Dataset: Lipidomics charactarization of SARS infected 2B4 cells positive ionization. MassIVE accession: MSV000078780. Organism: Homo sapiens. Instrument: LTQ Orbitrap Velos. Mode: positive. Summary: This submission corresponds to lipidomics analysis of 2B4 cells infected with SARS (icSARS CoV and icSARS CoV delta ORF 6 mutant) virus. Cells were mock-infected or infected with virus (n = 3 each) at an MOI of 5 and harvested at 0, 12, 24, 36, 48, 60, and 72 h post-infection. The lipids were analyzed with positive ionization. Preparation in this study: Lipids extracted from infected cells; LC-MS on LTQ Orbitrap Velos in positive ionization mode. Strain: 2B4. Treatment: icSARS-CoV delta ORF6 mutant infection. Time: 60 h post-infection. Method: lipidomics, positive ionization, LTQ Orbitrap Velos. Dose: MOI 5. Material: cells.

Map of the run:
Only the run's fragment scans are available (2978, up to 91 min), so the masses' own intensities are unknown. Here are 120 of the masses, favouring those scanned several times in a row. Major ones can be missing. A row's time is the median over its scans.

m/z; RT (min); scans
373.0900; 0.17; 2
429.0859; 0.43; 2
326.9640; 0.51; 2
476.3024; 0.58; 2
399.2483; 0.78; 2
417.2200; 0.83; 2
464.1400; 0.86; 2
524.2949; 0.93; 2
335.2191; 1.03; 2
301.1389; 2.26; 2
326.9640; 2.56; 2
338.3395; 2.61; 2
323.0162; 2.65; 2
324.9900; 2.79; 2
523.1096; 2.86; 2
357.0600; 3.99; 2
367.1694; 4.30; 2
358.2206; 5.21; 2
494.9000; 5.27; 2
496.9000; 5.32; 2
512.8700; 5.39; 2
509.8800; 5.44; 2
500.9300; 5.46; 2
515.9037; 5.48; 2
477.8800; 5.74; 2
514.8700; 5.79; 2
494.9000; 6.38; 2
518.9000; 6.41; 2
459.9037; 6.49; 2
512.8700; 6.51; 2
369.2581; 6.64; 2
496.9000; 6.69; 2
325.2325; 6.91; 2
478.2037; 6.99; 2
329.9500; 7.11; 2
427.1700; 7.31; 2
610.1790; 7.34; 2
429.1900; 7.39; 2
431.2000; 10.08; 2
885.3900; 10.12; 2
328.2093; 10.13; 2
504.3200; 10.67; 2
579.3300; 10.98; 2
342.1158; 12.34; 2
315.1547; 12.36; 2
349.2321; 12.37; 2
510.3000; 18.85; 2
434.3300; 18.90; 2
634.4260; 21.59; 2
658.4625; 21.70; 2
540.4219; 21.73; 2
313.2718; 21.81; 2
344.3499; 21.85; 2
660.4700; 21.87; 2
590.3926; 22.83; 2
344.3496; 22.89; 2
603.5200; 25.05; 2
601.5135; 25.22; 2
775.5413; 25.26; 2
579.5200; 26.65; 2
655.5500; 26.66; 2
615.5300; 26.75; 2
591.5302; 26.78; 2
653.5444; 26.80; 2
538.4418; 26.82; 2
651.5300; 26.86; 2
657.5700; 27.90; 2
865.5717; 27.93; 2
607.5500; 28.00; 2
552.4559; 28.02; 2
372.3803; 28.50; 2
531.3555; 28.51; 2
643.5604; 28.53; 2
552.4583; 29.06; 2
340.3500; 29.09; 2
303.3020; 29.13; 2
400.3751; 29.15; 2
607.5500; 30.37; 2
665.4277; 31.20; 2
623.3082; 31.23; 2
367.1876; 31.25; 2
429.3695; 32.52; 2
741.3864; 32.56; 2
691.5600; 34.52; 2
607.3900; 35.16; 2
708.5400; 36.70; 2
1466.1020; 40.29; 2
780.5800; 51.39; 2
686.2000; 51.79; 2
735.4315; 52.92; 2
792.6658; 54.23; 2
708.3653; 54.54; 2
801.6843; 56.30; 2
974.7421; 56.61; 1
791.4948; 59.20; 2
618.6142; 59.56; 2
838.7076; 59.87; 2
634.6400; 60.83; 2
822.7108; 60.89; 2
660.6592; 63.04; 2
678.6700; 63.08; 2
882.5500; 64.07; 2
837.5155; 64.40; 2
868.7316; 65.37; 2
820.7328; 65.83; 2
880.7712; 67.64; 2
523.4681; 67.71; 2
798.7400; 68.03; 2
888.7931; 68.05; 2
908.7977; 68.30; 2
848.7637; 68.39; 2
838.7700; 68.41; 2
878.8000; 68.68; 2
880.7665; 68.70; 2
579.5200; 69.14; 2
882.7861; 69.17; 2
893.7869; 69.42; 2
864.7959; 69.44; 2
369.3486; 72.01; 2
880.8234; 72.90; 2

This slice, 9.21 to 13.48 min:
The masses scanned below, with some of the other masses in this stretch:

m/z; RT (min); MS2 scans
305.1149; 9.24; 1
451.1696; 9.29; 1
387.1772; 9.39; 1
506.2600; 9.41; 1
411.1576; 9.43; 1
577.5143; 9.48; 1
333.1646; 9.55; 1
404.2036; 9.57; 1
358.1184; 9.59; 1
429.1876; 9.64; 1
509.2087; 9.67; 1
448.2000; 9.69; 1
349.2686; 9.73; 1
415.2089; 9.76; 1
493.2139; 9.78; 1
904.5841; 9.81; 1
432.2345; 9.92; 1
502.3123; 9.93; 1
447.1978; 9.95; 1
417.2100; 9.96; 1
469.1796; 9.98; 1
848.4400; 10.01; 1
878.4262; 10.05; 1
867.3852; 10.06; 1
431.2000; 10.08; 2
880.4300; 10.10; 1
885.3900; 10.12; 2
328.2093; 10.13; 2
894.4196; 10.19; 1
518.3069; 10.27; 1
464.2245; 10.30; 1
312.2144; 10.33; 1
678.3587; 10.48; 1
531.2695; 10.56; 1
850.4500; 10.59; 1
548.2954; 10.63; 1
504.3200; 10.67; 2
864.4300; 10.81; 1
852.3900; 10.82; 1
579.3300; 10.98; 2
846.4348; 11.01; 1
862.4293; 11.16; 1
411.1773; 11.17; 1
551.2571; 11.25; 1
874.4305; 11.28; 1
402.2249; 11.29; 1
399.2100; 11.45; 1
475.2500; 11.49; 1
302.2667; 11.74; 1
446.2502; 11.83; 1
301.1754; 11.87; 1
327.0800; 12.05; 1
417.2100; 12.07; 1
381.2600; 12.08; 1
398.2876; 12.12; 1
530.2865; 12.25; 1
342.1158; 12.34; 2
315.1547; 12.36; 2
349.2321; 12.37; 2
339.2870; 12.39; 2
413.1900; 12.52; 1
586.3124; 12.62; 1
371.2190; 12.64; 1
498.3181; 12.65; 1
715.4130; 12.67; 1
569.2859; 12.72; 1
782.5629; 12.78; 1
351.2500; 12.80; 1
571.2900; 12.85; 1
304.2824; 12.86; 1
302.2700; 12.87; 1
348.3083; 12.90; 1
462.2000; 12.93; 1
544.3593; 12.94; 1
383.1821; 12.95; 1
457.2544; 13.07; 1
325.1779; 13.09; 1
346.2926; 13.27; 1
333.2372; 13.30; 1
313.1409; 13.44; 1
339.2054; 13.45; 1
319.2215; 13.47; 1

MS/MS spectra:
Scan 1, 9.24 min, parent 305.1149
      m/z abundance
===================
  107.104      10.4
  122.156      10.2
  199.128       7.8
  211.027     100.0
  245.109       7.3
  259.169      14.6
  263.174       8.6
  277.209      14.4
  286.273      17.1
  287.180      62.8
Tentative composition C20H17O3+. A better scan would help confirm this. Some main peaks are unassigned, so the spectrum may be mixed.

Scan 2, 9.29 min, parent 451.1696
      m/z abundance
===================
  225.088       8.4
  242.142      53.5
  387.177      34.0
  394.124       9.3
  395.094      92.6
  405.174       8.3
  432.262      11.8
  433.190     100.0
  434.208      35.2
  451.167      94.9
Tentative composition C24H28NaO7+. Another ion of the same compound would help confirm this. Some main peaks are unassigned, so the spectrum may be mixed.

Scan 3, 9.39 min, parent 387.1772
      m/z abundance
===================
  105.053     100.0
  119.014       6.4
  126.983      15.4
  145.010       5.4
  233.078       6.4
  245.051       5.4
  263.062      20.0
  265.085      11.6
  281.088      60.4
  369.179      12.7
Tentative composition C22H27O6+. A better scan would help confirm this. Some main peaks are unassigned, so the spectrum may be mixed.

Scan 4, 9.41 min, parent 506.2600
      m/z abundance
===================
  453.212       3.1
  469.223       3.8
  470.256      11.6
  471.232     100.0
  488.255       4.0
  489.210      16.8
Tentative composition C29H36N3O5+.

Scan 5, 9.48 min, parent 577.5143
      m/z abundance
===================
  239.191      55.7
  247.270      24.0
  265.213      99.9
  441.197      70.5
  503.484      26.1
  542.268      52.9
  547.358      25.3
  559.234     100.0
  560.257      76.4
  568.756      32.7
The ion is C37H69O4+. A better scan would help confirm this. Some main peaks are unassigned, so the spectrum may be mixed.

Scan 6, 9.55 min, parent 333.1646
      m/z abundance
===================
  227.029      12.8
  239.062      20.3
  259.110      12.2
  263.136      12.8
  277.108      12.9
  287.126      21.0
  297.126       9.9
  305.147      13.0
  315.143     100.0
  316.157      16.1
Tentative composition C17H26NaO5+. A better scan would help confirm this. Some main peaks are unassigned, so the spectrum may be mixed.

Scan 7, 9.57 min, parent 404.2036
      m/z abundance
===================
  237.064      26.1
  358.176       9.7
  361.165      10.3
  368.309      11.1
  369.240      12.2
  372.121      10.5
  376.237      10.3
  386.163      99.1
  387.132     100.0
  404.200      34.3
Tentative composition C22H30NO6+. A better scan would help confirm this. Some main peaks are unassigned, so the spectrum may be mixed.

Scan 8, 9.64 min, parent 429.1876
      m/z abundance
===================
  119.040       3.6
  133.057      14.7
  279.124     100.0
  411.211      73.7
Tentative composition C24H29O7+. A better scan would help confirm this.

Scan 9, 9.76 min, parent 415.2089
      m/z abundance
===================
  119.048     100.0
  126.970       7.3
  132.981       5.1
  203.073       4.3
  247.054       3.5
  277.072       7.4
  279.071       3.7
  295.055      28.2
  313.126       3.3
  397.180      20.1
Tentative composition C24H31O6+. Estimated probability 0.60.
Fragment ions: m/z 119.048 C8H7O+
Ranked candidates for C24H30O6 [M+H]+: 21% Cc1cccc(C(=O)OOC(C)(C)CCC(C)(C)OOC(=O)c2cccc(C)c2)c1 | 3% Cc1ccccc1C(=O)OOC(C)(C)CCC(C)(C)OOC(=O)c1ccccc1C | 76% other

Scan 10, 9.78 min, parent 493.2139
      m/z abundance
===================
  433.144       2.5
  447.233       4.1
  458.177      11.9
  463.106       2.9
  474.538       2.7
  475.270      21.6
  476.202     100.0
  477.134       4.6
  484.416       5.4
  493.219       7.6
Tentative composition C24H33N2O9+. A better scan would help confirm this. Some main peaks are unassigned, so the spectrum may be mixed.

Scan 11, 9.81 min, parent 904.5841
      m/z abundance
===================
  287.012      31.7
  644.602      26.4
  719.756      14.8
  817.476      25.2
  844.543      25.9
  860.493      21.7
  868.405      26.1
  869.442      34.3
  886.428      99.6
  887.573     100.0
Tentative composition C47H87NO13P+. Another ion of the same compound would help confirm this.

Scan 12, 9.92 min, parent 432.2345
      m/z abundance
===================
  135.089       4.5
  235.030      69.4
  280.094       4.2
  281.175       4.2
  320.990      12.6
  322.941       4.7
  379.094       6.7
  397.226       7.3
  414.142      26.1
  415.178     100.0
Tentative composition C24H34NO6+. A better scan would help confirm this. Some main peaks are unassigned, so the spectrum may be mixed.

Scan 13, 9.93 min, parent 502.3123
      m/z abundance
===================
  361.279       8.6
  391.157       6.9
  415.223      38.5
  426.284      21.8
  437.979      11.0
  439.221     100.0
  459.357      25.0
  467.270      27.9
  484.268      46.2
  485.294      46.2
The ion is C29H44NO6+. A better scan would help confirm this. Some main peaks are unassigned, so the spectrum may be mixed.

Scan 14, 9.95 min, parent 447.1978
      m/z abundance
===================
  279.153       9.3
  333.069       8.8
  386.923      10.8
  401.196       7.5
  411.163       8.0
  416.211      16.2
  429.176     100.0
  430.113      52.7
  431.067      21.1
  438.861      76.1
The ion is C24H31O8+. A better scan would help confirm this. Some main peaks are unassigned, so the spectrum may be mixed.

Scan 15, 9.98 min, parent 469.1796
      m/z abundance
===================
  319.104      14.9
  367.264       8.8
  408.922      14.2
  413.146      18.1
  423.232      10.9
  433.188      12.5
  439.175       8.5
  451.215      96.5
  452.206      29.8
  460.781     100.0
Tentative composition C24H30NaO8+.

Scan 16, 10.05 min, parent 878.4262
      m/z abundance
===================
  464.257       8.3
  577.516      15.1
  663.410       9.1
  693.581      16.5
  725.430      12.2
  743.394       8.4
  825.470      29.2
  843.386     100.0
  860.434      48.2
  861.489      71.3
Tentative composition C48H64NO14+. Another ion of the same compound would help confirm this.

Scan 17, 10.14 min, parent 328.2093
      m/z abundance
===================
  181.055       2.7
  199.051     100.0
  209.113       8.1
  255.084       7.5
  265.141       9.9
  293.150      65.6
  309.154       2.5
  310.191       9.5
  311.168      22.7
Tentative composition C17H30NO5+. A better scan would help confirm this. Some main peaks are unassigned, so the spectrum may be mixed.

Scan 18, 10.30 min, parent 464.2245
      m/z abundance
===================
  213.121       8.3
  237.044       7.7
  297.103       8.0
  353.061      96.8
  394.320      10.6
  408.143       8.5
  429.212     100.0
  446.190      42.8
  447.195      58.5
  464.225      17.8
Tentative composition C24H34NO8+. Another ion of the same compound would help confirm this.

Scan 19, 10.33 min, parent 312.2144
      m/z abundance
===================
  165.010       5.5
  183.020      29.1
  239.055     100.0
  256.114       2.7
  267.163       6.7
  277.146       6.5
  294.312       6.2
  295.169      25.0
The ion is C17H30NO4+. A better scan would help confirm this. Some main peaks are unassigned, so the spectrum may be mixed.

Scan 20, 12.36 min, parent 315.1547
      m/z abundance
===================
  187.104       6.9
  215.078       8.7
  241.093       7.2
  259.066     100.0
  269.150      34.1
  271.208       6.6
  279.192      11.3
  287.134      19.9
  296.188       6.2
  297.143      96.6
Tentative composition C17H24NaO4+. Another ion of the same compound would help confirm this.

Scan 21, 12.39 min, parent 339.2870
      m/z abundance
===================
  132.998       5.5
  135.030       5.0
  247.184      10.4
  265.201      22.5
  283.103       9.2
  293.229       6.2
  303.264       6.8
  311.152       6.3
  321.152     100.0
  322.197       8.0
The ion is C21H39O3+. A better scan would help confirm this. Some main peaks are unassigned, so the spectrum may be mixed.

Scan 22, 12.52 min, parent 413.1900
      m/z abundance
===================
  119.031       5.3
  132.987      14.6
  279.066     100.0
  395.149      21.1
Tentative composition C22H30NaO6+. A better scan would help confirm this. Some main peaks are unassigned, so the spectrum may be mixed.

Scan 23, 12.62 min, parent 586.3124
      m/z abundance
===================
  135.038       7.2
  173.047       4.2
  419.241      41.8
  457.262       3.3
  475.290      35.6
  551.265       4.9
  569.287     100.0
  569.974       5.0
[M+NH4]+ of C36H40O6; best candidate, uncertain: CC(C)(c1ccc(O)cc1)c1ccc(OCC(O)COc2ccc(C(C)(C)c3ccc(OCC4CO4)cc3)cc2)cc1. A better scan would help confirm this. Estimated probability 0.51.
Fragment ions: m/z 569.287 C36H41O6+ loss of NH3 | m/z 419.241 C24H35O6+
Ranked candidates for C36H40O6 [M+NH4]+: 51% CC(C)(c1ccc(O)cc1)c1ccc(OCC(O)COc2ccc(C(C)(C)c3ccc(OCC4CO4)cc3)cc2)cc1 | 10% CC1(C)c2ccc(cc2)OCC(O)COc2ccc(cc2)C(C)(C)c2ccc(cc2)OCC(O)COc2ccc1cc2 | 39% other

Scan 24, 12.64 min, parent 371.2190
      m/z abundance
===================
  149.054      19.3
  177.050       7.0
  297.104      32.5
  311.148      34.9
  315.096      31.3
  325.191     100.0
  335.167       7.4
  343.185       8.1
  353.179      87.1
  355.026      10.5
Tentative composition C23H31O4+. A better scan would help confirm this. Some main peaks are unassigned, so the spectrum may be mixed.

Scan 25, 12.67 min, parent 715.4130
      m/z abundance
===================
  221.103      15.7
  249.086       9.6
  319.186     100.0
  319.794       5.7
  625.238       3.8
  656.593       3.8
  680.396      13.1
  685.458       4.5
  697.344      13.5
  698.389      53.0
Precursor loses NH3 to 698.389. Tentative formulas, best first: C40H63N2O5S2+ 0.14.

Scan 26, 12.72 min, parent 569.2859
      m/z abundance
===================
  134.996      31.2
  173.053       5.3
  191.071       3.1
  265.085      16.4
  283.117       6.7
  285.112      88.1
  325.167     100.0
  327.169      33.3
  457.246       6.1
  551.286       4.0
Tentative composition C36H41O6+. A better scan would help confirm this.

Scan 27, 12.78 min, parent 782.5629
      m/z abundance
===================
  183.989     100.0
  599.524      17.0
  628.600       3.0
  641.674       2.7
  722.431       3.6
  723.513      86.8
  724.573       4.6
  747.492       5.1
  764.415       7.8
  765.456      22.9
Tentative composition C44H81NO8P+. A better scan would help confirm this.

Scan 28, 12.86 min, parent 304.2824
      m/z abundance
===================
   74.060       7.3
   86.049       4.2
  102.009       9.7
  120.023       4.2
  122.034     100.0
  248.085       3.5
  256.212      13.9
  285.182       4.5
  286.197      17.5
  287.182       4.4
Tentative composition C17H38NO3+. A better scan would help confirm this. Some main peaks are unassigned, so the spectrum may be mixed.

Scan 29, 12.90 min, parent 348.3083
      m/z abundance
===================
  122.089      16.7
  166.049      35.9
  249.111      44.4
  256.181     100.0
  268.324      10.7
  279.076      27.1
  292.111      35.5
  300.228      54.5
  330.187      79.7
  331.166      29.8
The ion is C19H42NO4+. A better scan would help confirm this.

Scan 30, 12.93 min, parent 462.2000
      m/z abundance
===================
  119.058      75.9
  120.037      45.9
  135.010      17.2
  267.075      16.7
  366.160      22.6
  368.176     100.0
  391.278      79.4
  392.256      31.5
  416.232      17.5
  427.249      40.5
Tentative composition C26H28N3O5+. A better scan would help confirm this.

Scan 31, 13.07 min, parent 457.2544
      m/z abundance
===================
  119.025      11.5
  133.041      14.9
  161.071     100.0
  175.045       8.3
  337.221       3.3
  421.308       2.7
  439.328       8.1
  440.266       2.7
Tentative composition C27H37O6+. A better scan would help confirm this. Some main peaks are unassigned, so the spectrum may be mixed.

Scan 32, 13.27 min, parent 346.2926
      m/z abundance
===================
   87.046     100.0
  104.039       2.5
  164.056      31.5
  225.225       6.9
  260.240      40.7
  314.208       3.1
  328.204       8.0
The ion is C19H40NO4+. A better scan would help confirm this. Some main peaks are unassigned, so the spectrum may be mixed.

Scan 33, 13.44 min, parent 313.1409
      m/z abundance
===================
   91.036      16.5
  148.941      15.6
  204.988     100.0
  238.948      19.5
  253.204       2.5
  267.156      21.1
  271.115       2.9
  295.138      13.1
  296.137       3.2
The ion is C19H21O4+. A better scan would help confirm this. Some main peaks are unassigned, so the spectrum may be mixed.

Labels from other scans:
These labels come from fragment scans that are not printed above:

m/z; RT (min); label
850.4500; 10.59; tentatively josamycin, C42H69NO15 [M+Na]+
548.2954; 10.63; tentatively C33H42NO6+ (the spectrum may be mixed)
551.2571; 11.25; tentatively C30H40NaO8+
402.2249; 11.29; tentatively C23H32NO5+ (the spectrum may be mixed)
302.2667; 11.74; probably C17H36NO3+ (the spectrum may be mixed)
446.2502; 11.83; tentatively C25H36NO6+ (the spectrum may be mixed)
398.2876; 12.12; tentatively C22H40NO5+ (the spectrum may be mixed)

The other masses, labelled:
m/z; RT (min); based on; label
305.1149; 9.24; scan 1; tentatively C20H17O3+ (the spectrum may be mixed)
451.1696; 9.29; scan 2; tentatively C24H28NaO7+ (the spectrum may be mixed)
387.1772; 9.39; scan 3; tentatively C22H27O6+ (the spectrum may be mixed)
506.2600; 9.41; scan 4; tentatively C29H36N3O5+
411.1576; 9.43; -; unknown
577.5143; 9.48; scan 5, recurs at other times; probably C37H69O4+ (the spectrum may be mixed) (perhaps background, or a peak's tail)
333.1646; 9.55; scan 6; tentatively C17H26NaO5+ (the spectrum may be mixed)
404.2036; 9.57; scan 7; tentatively C22H30NO6+ (the spectrum may be mixed)
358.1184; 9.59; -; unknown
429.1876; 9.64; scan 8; tentatively C24H29O7+
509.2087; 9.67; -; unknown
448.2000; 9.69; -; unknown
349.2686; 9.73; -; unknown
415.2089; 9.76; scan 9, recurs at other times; tentatively C24H31O6+ (perhaps background, or a peak's tail)
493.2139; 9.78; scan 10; tentatively C24H33N2O9+ (the spectrum may be mixed)
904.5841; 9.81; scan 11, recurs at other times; tentatively C47H87NO13P+ (perhaps background, or a peak's tail)
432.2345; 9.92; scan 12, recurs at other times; tentatively C24H34NO6+ (the spectrum may be mixed) (perhaps background, or a peak's tail)
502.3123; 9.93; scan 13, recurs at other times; probably C29H44NO6+ (the spectrum may be mixed) (perhaps background, or a peak's tail)
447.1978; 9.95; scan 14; probably C24H31O8+ (the spectrum may be mixed)
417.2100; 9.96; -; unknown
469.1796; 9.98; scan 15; tentatively C24H30NaO8+
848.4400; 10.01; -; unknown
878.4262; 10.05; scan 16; tentatively C48H64NO14+
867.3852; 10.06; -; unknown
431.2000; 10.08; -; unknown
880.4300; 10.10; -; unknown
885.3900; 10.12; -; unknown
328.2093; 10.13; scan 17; tentatively C17H30NO5+ (the spectrum may be mixed)
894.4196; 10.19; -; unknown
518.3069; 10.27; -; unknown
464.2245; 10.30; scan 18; tentatively C24H34NO8+
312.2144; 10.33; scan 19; probably C17H30NO4+ (the spectrum may be mixed)
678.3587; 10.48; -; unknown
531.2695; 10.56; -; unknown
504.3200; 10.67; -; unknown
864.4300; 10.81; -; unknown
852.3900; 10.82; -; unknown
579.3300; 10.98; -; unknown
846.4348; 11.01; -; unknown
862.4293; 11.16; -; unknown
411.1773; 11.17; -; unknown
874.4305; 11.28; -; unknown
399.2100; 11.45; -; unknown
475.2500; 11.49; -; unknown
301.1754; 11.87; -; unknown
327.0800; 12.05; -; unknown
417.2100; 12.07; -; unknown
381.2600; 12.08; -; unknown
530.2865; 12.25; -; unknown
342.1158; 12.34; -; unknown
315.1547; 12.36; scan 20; tentatively C17H24NaO4+
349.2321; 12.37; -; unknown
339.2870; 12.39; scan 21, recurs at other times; probably C21H39O3+ (the spectrum may be mixed) (perhaps background, or a peak's tail)
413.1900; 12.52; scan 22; tentatively C22H30NaO6+ (the spectrum may be mixed)
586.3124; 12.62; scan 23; tentatively CC(C)(c1ccc(O)cc1)c1ccc(OCC(O)COc2ccc(C(C)(C)c3ccc(OCC4CO4)cc3)cc2)cc1, C36H40O6 [M+NH4]+, usually a lab contaminant
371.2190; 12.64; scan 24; tentatively C23H31O4+ (the spectrum may be mixed)
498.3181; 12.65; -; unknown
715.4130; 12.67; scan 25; unknown
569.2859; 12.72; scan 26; tentatively C36H41O6+
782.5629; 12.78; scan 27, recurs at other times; tentatively C44H81NO8P+ (perhaps background, or a peak's tail)
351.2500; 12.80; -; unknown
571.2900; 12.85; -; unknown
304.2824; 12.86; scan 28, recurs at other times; tentatively C17H38NO3+ (the spectrum may be mixed) (perhaps background, or a peak's tail)
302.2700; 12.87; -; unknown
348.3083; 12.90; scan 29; probably C19H42NO4+
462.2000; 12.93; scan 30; tentatively C26H28N3O5+
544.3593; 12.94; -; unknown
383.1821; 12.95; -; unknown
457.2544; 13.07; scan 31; tentatively C27H37O6+ (the spectrum may be mixed)
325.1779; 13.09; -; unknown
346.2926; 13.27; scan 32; probably C19H40NO4+ (the spectrum may be mixed)
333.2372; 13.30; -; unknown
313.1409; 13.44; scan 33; probably C19H21O4+ (the spectrum may be mixed)
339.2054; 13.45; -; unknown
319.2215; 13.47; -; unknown